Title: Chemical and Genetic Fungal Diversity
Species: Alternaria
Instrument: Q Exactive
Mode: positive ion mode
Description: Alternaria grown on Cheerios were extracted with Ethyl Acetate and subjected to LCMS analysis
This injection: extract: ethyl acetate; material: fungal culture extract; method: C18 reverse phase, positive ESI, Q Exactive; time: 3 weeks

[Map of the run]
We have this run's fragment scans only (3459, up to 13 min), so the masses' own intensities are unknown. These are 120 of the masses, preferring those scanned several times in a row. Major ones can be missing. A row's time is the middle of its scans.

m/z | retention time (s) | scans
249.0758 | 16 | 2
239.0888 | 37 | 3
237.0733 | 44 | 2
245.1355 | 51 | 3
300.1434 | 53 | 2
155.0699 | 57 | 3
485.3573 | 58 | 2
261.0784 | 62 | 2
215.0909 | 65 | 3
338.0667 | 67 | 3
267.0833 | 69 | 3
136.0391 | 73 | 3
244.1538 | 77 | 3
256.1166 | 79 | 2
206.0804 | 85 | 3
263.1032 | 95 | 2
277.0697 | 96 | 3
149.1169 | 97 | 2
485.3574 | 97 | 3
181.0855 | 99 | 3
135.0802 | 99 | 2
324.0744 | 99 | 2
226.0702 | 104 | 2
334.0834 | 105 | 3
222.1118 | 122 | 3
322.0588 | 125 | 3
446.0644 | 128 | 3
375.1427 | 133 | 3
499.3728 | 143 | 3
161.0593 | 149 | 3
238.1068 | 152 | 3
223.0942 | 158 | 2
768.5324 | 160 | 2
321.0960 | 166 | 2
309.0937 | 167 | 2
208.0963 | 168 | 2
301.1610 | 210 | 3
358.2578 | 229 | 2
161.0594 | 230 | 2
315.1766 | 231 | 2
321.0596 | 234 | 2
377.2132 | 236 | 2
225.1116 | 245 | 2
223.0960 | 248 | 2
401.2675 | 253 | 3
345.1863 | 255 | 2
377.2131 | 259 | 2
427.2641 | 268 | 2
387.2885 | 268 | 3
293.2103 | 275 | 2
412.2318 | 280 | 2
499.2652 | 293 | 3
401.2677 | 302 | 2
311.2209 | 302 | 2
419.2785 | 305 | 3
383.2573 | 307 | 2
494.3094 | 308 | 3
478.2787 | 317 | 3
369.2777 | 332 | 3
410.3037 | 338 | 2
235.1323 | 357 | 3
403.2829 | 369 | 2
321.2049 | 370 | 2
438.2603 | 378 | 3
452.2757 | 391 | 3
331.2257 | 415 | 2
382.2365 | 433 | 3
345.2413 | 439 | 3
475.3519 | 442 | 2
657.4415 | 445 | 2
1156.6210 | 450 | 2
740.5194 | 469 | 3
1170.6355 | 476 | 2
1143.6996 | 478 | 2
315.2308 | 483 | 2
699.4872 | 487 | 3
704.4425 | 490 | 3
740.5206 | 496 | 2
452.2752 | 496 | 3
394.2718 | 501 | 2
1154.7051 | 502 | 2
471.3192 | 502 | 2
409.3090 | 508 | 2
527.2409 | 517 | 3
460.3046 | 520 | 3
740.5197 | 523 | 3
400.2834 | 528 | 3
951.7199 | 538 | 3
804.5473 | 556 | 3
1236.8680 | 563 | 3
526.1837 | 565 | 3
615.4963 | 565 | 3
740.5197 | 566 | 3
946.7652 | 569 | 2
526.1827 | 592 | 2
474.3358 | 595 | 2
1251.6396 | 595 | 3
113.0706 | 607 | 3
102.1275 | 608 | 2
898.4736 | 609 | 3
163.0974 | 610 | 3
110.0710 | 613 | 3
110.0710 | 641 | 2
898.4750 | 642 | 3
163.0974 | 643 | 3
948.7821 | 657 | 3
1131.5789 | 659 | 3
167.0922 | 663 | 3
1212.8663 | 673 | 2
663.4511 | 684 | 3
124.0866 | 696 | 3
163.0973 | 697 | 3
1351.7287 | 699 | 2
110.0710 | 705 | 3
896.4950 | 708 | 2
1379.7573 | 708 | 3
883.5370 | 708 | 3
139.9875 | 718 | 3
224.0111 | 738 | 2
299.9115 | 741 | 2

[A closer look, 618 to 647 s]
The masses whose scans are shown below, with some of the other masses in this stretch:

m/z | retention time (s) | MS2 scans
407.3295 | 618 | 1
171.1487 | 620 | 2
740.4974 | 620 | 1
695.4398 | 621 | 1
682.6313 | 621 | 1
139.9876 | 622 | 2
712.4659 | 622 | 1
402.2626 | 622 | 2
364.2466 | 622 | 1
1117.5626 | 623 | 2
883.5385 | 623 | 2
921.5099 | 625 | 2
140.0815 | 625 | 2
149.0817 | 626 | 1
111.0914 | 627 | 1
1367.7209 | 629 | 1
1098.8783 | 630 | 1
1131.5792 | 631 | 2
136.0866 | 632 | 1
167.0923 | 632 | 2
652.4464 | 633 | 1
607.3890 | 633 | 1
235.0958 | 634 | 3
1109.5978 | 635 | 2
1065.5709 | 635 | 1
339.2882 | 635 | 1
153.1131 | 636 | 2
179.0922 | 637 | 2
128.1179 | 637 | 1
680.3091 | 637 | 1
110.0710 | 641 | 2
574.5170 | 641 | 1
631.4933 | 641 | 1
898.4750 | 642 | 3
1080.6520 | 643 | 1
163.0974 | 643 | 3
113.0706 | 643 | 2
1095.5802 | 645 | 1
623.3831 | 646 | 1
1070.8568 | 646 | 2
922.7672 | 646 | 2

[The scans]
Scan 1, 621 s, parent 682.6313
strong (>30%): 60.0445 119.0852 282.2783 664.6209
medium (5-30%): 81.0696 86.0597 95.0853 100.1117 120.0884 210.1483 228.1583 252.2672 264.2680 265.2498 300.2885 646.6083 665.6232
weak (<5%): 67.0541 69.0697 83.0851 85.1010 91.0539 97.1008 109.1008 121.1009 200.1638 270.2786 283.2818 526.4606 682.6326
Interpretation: C42H84NO5+; most likely C42H83NO5 as [M+H]+. No structure assigned. Likely class: Sphingolipids.
Peak formulas, by exact mass: 60.0445 C2H6NO+; 67.0541 C5H7+; 81.0696 C6H9+; 83.0851 C6H11+; 86.0597 C4H8NO+; 95.0853 C7H11+; 100.1117 C6H14N+; 119.0852 C9H11+; 200.1638 C11H22NO2+; 210.1483 C12H20NO2+; 228.1583 C12H22NO3+; 252.2672 C17H34N+; 264.2680 C18H34N+; 282.2783 C18H36NO+; 300.2885 C18H38NO2+; 664.6209 C42H82NO4+ (loss of H2O); 682.6326 C42H84NO5+ precursor

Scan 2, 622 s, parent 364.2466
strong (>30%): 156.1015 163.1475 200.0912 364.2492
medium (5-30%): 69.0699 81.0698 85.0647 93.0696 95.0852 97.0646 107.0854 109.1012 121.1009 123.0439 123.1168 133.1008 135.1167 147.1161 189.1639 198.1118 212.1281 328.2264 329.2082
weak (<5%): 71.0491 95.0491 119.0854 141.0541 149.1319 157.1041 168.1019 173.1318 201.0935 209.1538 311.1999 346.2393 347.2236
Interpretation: The ion is C21H34NO4+.
Peak formulas, by exact mass: 69.0699 C5H9+; 71.0491 C4H7O+; 81.0698 C6H9+; 85.0647 C5H9O+; 93.0696 C7H9+; 95.0491 C6H7O+; 95.0852 C7H11+; 97.0646 C6H9O+; 107.0854 C8H11+; 109.1012 C8H13+; 119.0854 C9H11+; 121.1009 C9H13+; 123.0439 C7H7O2+; 123.1168 C9H15+; 133.1008 C10H13+; 135.1167 C10H15+; 147.1161 C11H15+; 149.1319 C11H17+; 156.1015 C8H14NO2+; 163.1475 C12H19+; 168.1019 C9H14NO2+; 189.1639 C14H21+; 198.1118 C10H16NO3+; 200.0912 C9H14NO4+; 209.1538 C13H21O2+; 212.1281 C11H18NO3+; 328.2264 C21H30NO2+ (loss of 2 H2O); 364.2492 C21H34NO4+ precursor

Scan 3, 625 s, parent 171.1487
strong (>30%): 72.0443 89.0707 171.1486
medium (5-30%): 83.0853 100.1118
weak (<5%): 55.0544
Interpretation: C9H19N2O+; most likely C9H18N2O as [M+H]+. No structure assigned.
Structure candidates for C9H18N2O [M+H]+, most likely first: 3-Cyclohexyl-1,1-dimethylurea, CN(C)C(=O)NC1CCCCC1, p=0.28; other, p=0.72
Peak formulas, by exact mass: 72.0443 C3H6NO+ (loss of C6H13N); 83.0853 C6H11+ (loss of C3H8N2O); 89.0707 C3H9N2O+ (loss of C6H10); 100.1118 C6H14N+ (loss of C3H5NO); 171.1486 C9H19N2O+ precursor

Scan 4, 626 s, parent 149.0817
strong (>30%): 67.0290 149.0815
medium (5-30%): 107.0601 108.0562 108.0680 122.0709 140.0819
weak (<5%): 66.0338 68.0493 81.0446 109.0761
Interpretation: The ion is C7H9N4+.
Peak formulas, by exact mass: 66.0338 C4H4N+ (loss of C3H5N3); 67.0290 C3H3N2+ (loss of C4H6N2); 81.0446 C4H5N2+ (loss of C3H4N2); 107.0601 C6H7N2+ (loss of CH2N2); 108.0562 C5H6N3+ (loss of C2H3N); 108.0680 C6H8N2+•; 109.0761 C6H9N2+ (loss of CN2); 122.0709 C6H8N3+ (loss of HCN); 149.0815 C7H9N4+ precursor

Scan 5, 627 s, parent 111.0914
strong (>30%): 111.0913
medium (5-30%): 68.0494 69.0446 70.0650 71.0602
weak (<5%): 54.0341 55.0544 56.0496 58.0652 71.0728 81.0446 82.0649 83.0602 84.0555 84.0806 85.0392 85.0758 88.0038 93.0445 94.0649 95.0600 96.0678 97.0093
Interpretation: The ion is C6H11N2+.
Peak formulas, by exact mass: 54.0341 C3H4N+ (loss of C3H7N); 56.0496 C3H6N+ (loss of C3H5N); 58.0652 C3H8N+ (loss of C3H3N); 68.0494 C4H6N+ (loss of C2H5N); 69.0446 C3H5N2+ (loss of C3H6); 70.0650 C4H8N+ (loss of C2H3N); 71.0602 C3H7N2+ (loss of C3H4); 81.0446 C4H5N2+ (loss of C2H6); 82.0649 C5H8N+ (loss of CH3N); 83.0602 C4H7N2+ (loss of C2H4); 84.0806 C5H10N+ (loss of HCN); 85.0758 C4H9N2+ (loss of C2H2); 94.0649 C6H8N+ (loss of NH3); 95.0600 C5H7N2+ (loss of CH4); 111.0913 C6H11N2+ precursor

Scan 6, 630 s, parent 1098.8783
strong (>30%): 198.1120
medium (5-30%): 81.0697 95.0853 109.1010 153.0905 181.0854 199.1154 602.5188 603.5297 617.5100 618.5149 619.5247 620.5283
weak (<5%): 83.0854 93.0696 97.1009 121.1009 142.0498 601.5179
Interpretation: By mass alone: 109.1010 C8H13+, 95.0853 C7H11+, 81.0697 C6H9+. No formula scored well. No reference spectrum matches.

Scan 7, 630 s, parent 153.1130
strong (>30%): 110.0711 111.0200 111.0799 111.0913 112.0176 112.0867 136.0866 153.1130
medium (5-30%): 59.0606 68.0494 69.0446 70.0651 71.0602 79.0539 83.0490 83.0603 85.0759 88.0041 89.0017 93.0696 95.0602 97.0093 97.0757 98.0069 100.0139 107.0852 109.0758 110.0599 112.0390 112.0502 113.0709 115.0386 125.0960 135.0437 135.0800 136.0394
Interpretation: The ion is C7H13N4+.
Peak formulas, by exact mass: 59.0606 C2H7N2+ (loss of C5H6N2); 68.0494 C4H6N+ (loss of C3H7N3); 69.0446 C3H5N2+ (loss of C4H8N2); 70.0651 C4H8N+ (loss of C3H5N3); 71.0602 C3H7N2+ (loss of C4H6N2); 83.0603 C4H7N2+ (loss of C3H6N2); 85.0759 C4H9N2+ (loss of C3H4N2); 95.0602 C5H7N2+ (loss of C2H6N2); 97.0757 C5H9N2+ (loss of C2H4N2); 109.0758 C6H9N2+ (loss of CH4N2); 110.0711 C5H8N3+ (loss of C2H5N); 111.0913 C6H11N2+ (loss of CH2N2); 112.0867 C5H10N3+ (loss of C2H3N); 136.0866 C7H10N3+ (loss of NH3); 153.1130 C7H13N4+ precursor

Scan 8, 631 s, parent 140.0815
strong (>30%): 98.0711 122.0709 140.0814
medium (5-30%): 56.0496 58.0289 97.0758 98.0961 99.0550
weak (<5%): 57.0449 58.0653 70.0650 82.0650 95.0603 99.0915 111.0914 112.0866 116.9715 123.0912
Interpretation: The ion is C6H10N3O+.
Peak formulas, by exact mass: 56.0496 C3H6N+ (loss of C3H4N2O); 57.0449 C2H5N2+ (loss of C4H5NO); 58.0289 C2H4NO+ (loss of C4H6N2); 95.0603 C5H7N2+ (loss of CH3NO); 97.0758 C5H9N2+ (loss of HNCO); 98.0711 C4H8N3+ (loss of C2H2O); 99.0550 C4H7N2O+ (loss of C2H3N); 122.0709 C6H8N3+ (loss of H2O); 140.0814 C6H10N3O+ precursor

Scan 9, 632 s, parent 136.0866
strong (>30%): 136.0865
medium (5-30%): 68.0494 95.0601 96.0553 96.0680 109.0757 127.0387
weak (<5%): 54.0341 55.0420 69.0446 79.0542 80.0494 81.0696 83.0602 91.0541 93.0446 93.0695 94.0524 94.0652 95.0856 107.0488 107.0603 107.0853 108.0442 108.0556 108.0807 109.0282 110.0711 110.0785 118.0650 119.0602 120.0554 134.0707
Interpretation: The ion is C7H10N3+.
Peak formulas, by exact mass: 54.0341 C3H4N+ (loss of C4H6N2); 68.0494 C4H6N+ (loss of C3H4N2); 79.0542 C6H7+ (loss of CH3N3); 80.0494 C5H6N+ (loss of C2H4N2); 81.0696 C6H9+ (loss of CHN3); 83.0602 C4H7N2+ (loss of C3H3N); 93.0446 C5H5N2+ (loss of C2H5N); 94.0524 C5H6N2+•; 94.0652 C6H8N+ (loss of CH2N2); 95.0601 C5H7N2+ (loss of C2H3N); 96.0553 C4H6N3+ (loss of C3H4); 107.0603 C6H7N2+ (loss of CH3N); 108.0556 C5H6N3+ (loss of C2H4); 109.0757 C6H9N2+ (loss of HCN); 110.0711 C5H8N3+ (loss of C2H2); 119.0602 C7H7N2+ (loss of NH3); 136.0865 C7H10N3+ precursor

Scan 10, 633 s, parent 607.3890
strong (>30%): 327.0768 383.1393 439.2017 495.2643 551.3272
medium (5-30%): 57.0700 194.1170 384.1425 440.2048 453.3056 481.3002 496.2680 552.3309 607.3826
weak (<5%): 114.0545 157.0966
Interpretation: C38H56O4P+; most likely C38H55O4P as [M+H]+. No structure assigned. Likely class: Organic phosphoric acids and derivatives.
Structure candidates for C38H55O4P [M+H]+, most likely first: CC(C)(C)c1ccc(OP(=O)(Oc2ccc(C(C)(C)C)cc2C(C)(C)C)Oc2ccc(C(C)(C)C)cc2C(C)(C)C)cc1 (in silico), p=0.15; (2-tert-butylphenyl) bis(2,4-ditert-butylphenyl) phosphate, CC(C)(C)c1ccc(OP(=O)(Oc2ccccc2C(C)(C)C)Oc2ccc(C(C)(C)C)cc2C(C)(C)C)c(C(C)(C)C)c1, p=0.14; other, p=0.71
Peak formulas, by exact mass: 57.0700 C4H9+; 327.0768 C18H16O4P+; 383.1393 C22H24O4P+; 439.2017 C26H32O4P+; 495.2643 C30H40O4P+; 551.3272 C34H48O4P+ (loss of C4H8); 607.3826 C38H56O4P+ precursor

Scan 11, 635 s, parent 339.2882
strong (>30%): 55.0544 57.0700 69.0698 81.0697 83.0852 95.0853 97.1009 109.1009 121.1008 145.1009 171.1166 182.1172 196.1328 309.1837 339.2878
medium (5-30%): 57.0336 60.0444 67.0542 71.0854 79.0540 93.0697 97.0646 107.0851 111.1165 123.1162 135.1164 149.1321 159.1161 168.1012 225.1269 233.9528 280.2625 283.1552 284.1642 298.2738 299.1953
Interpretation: The ion is C21H39O3+.
Peak formulas, by exact mass: 55.0544 C4H7+; 57.0336 C3H5O+; 57.0700 C4H9+; 67.0542 C5H7+; 69.0698 C5H9+; 71.0854 C5H11+; 79.0540 C6H7+; 81.0697 C6H9+; 83.0852 C6H11+; 93.0697 C7H9+; 95.0853 C7H11+; 97.0646 C6H9O+; 97.1009 C7H13+; 107.0851 C8H11+; 109.1009 C8H13+; 111.1165 C8H15+; 121.1008 C9H13+; 123.1162 C9H15+; 135.1164 C10H15+; 145.1009 C11H13+; 149.1321 C11H17+; 159.1161 C12H15+; 171.1166 C13H15+; 339.2878 C21H39O3+ precursor

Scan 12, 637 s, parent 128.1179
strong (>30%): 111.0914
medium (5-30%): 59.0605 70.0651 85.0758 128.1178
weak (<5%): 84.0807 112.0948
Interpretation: The ion is C6H14N3+.
Structure candidates for C6H13N3 [M+H]+, most likely first: 2-(2-methyl-4,5-dihydroimidazol-1-yl)ethanamine, CC1=NCCN1CCN, p=0.10; other, p=0.90
Peak formulas, by exact mass: 59.0605 C2H7N2+ (loss of C4H7N); 70.0651 C4H8N+ (loss of C2H6N2); 85.0758 C4H9N2+ (loss of C2H5N); 111.0914 C6H11N2+ (loss of NH3); 128.1178 C6H14N3+ precursor

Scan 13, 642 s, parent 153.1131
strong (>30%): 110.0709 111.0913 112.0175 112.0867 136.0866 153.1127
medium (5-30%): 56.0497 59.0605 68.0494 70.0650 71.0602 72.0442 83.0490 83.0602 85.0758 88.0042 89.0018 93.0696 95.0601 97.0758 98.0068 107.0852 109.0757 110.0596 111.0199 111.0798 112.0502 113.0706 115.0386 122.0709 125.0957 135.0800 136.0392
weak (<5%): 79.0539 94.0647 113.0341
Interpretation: The ion is C7H13N4+.
Peak formulas, by exact mass: 56.0497 C3H6N+ (loss of C4H7N3); 59.0605 C2H7N2+ (loss of C5H6N2); 68.0494 C4H6N+ (loss of C3H7N3); 70.0650 C4H8N+ (loss of C3H5N3); 71.0602 C3H7N2+ (loss of C4H6N2); 83.0602 C4H7N2+ (loss of C3H6N2); 85.0758 C4H9N2+ (loss of C3H4N2); 94.0647 C6H8N+ (loss of CH5N3); 95.0601 C5H7N2+ (loss of C2H6N2); 97.0758 C5H9N2+ (loss of C2H4N2); 109.0757 C6H9N2+ (loss of CH4N2); 110.0709 C5H8N3+ (loss of C2H5N); 111.0913 C6H11N2+ (loss of CH2N2); 112.0867 C5H10N3+ (loss of C2H3N); 122.0709 C6H8N3+ (loss of CH5N); 136.0866 C7H10N3+ (loss of NH3); 153.1127 C7H13N4+ precursor

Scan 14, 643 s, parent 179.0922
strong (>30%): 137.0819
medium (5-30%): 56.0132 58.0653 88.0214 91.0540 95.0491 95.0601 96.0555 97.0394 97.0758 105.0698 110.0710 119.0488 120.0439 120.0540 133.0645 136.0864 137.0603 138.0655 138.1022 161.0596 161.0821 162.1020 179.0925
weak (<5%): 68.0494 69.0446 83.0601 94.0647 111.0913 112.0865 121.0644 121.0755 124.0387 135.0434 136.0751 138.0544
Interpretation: Ion formula probably C8H11N4O+.
Peak formulas, by exact mass: 56.0132 C2H2NO+; 58.0653 C3H8N+; 95.0491 C6H7O+ (loss of C2H4N4); 95.0601 C5H7N2+ (loss of C3H4N2O); 96.0555 C4H6N3+ (loss of C4H5NO); 97.0394 C4H5N2O+ (loss of C4H6N2); 97.0758 C5H9N2+ (loss of C3H2N2O); 110.0710 C5H8N3+ (loss of C3H3NO); 111.0913 C6H11N2+ (loss of C2N2O); 120.0439 C7H6NO+ (loss of CH5N3); 136.0864 C7H10N3+ (loss of HNCO); 137.0819 C6H9N4+ (loss of C2H2O); 138.0655 C6H8N3O+ (loss of C2H3N); 161.0821 C8H9N4+ (loss of H2O); 179.0925 C8H11N4O+ precursor

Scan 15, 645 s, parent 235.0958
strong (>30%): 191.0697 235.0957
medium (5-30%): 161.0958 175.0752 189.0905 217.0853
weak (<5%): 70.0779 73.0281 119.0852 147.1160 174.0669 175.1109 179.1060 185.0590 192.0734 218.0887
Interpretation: The ion is C13H15O4+.
Peak formulas, by exact mass: 73.0281 C3H5O2+; 161.0958 C11H13O+ (loss of C2H2O3); 175.0752 C11H11O2+ (loss of C2H4O2); 185.0590 C12H9O2+; 189.0905 C12H13O2+ (loss of CH2O2); 191.0697 C11H11O3+ (loss of C2H4O); 217.0853 C13H13O3+ (loss of H2O); 235.0957 C13H15O4+ precursor

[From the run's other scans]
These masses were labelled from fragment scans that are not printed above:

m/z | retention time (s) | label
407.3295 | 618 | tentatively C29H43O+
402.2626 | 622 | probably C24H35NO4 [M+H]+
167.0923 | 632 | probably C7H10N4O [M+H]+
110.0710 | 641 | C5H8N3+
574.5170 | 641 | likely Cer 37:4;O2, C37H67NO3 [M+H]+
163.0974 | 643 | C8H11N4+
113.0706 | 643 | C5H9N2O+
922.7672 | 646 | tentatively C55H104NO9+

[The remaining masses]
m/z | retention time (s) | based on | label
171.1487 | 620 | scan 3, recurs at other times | probably C9H18N2O [M+H]+ (perhaps background, or a peak's tail)
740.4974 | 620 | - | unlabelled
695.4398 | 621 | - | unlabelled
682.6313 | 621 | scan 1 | probably C42H83NO5 [M+H]+
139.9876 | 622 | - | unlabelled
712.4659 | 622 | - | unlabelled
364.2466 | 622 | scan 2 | C21H34NO4+
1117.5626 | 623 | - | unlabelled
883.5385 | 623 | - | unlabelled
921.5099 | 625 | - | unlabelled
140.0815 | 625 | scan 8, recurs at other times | C6H10N3O+ (perhaps background, or a peak's tail)
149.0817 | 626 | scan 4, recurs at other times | C7H9N4+ (perhaps background, or a peak's tail)
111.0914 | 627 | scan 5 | C6H11N2+
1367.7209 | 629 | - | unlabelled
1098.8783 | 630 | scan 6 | unlabelled
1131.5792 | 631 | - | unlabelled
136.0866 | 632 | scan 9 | C7H10N3+
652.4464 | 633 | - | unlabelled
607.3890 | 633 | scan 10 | probably C38H55O4P [M+H]+
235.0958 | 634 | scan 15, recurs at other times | C13H15O4+ (perhaps background, or a peak's tail)
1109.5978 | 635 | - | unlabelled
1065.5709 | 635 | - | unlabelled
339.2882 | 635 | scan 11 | C21H39O3+
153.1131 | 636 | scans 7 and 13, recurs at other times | C7H13N4+ (perhaps background, or a peak's tail)
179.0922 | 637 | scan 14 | tentatively C8H11N4O+
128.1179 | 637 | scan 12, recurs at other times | C6H14N3+ (perhaps background, or a peak's tail)
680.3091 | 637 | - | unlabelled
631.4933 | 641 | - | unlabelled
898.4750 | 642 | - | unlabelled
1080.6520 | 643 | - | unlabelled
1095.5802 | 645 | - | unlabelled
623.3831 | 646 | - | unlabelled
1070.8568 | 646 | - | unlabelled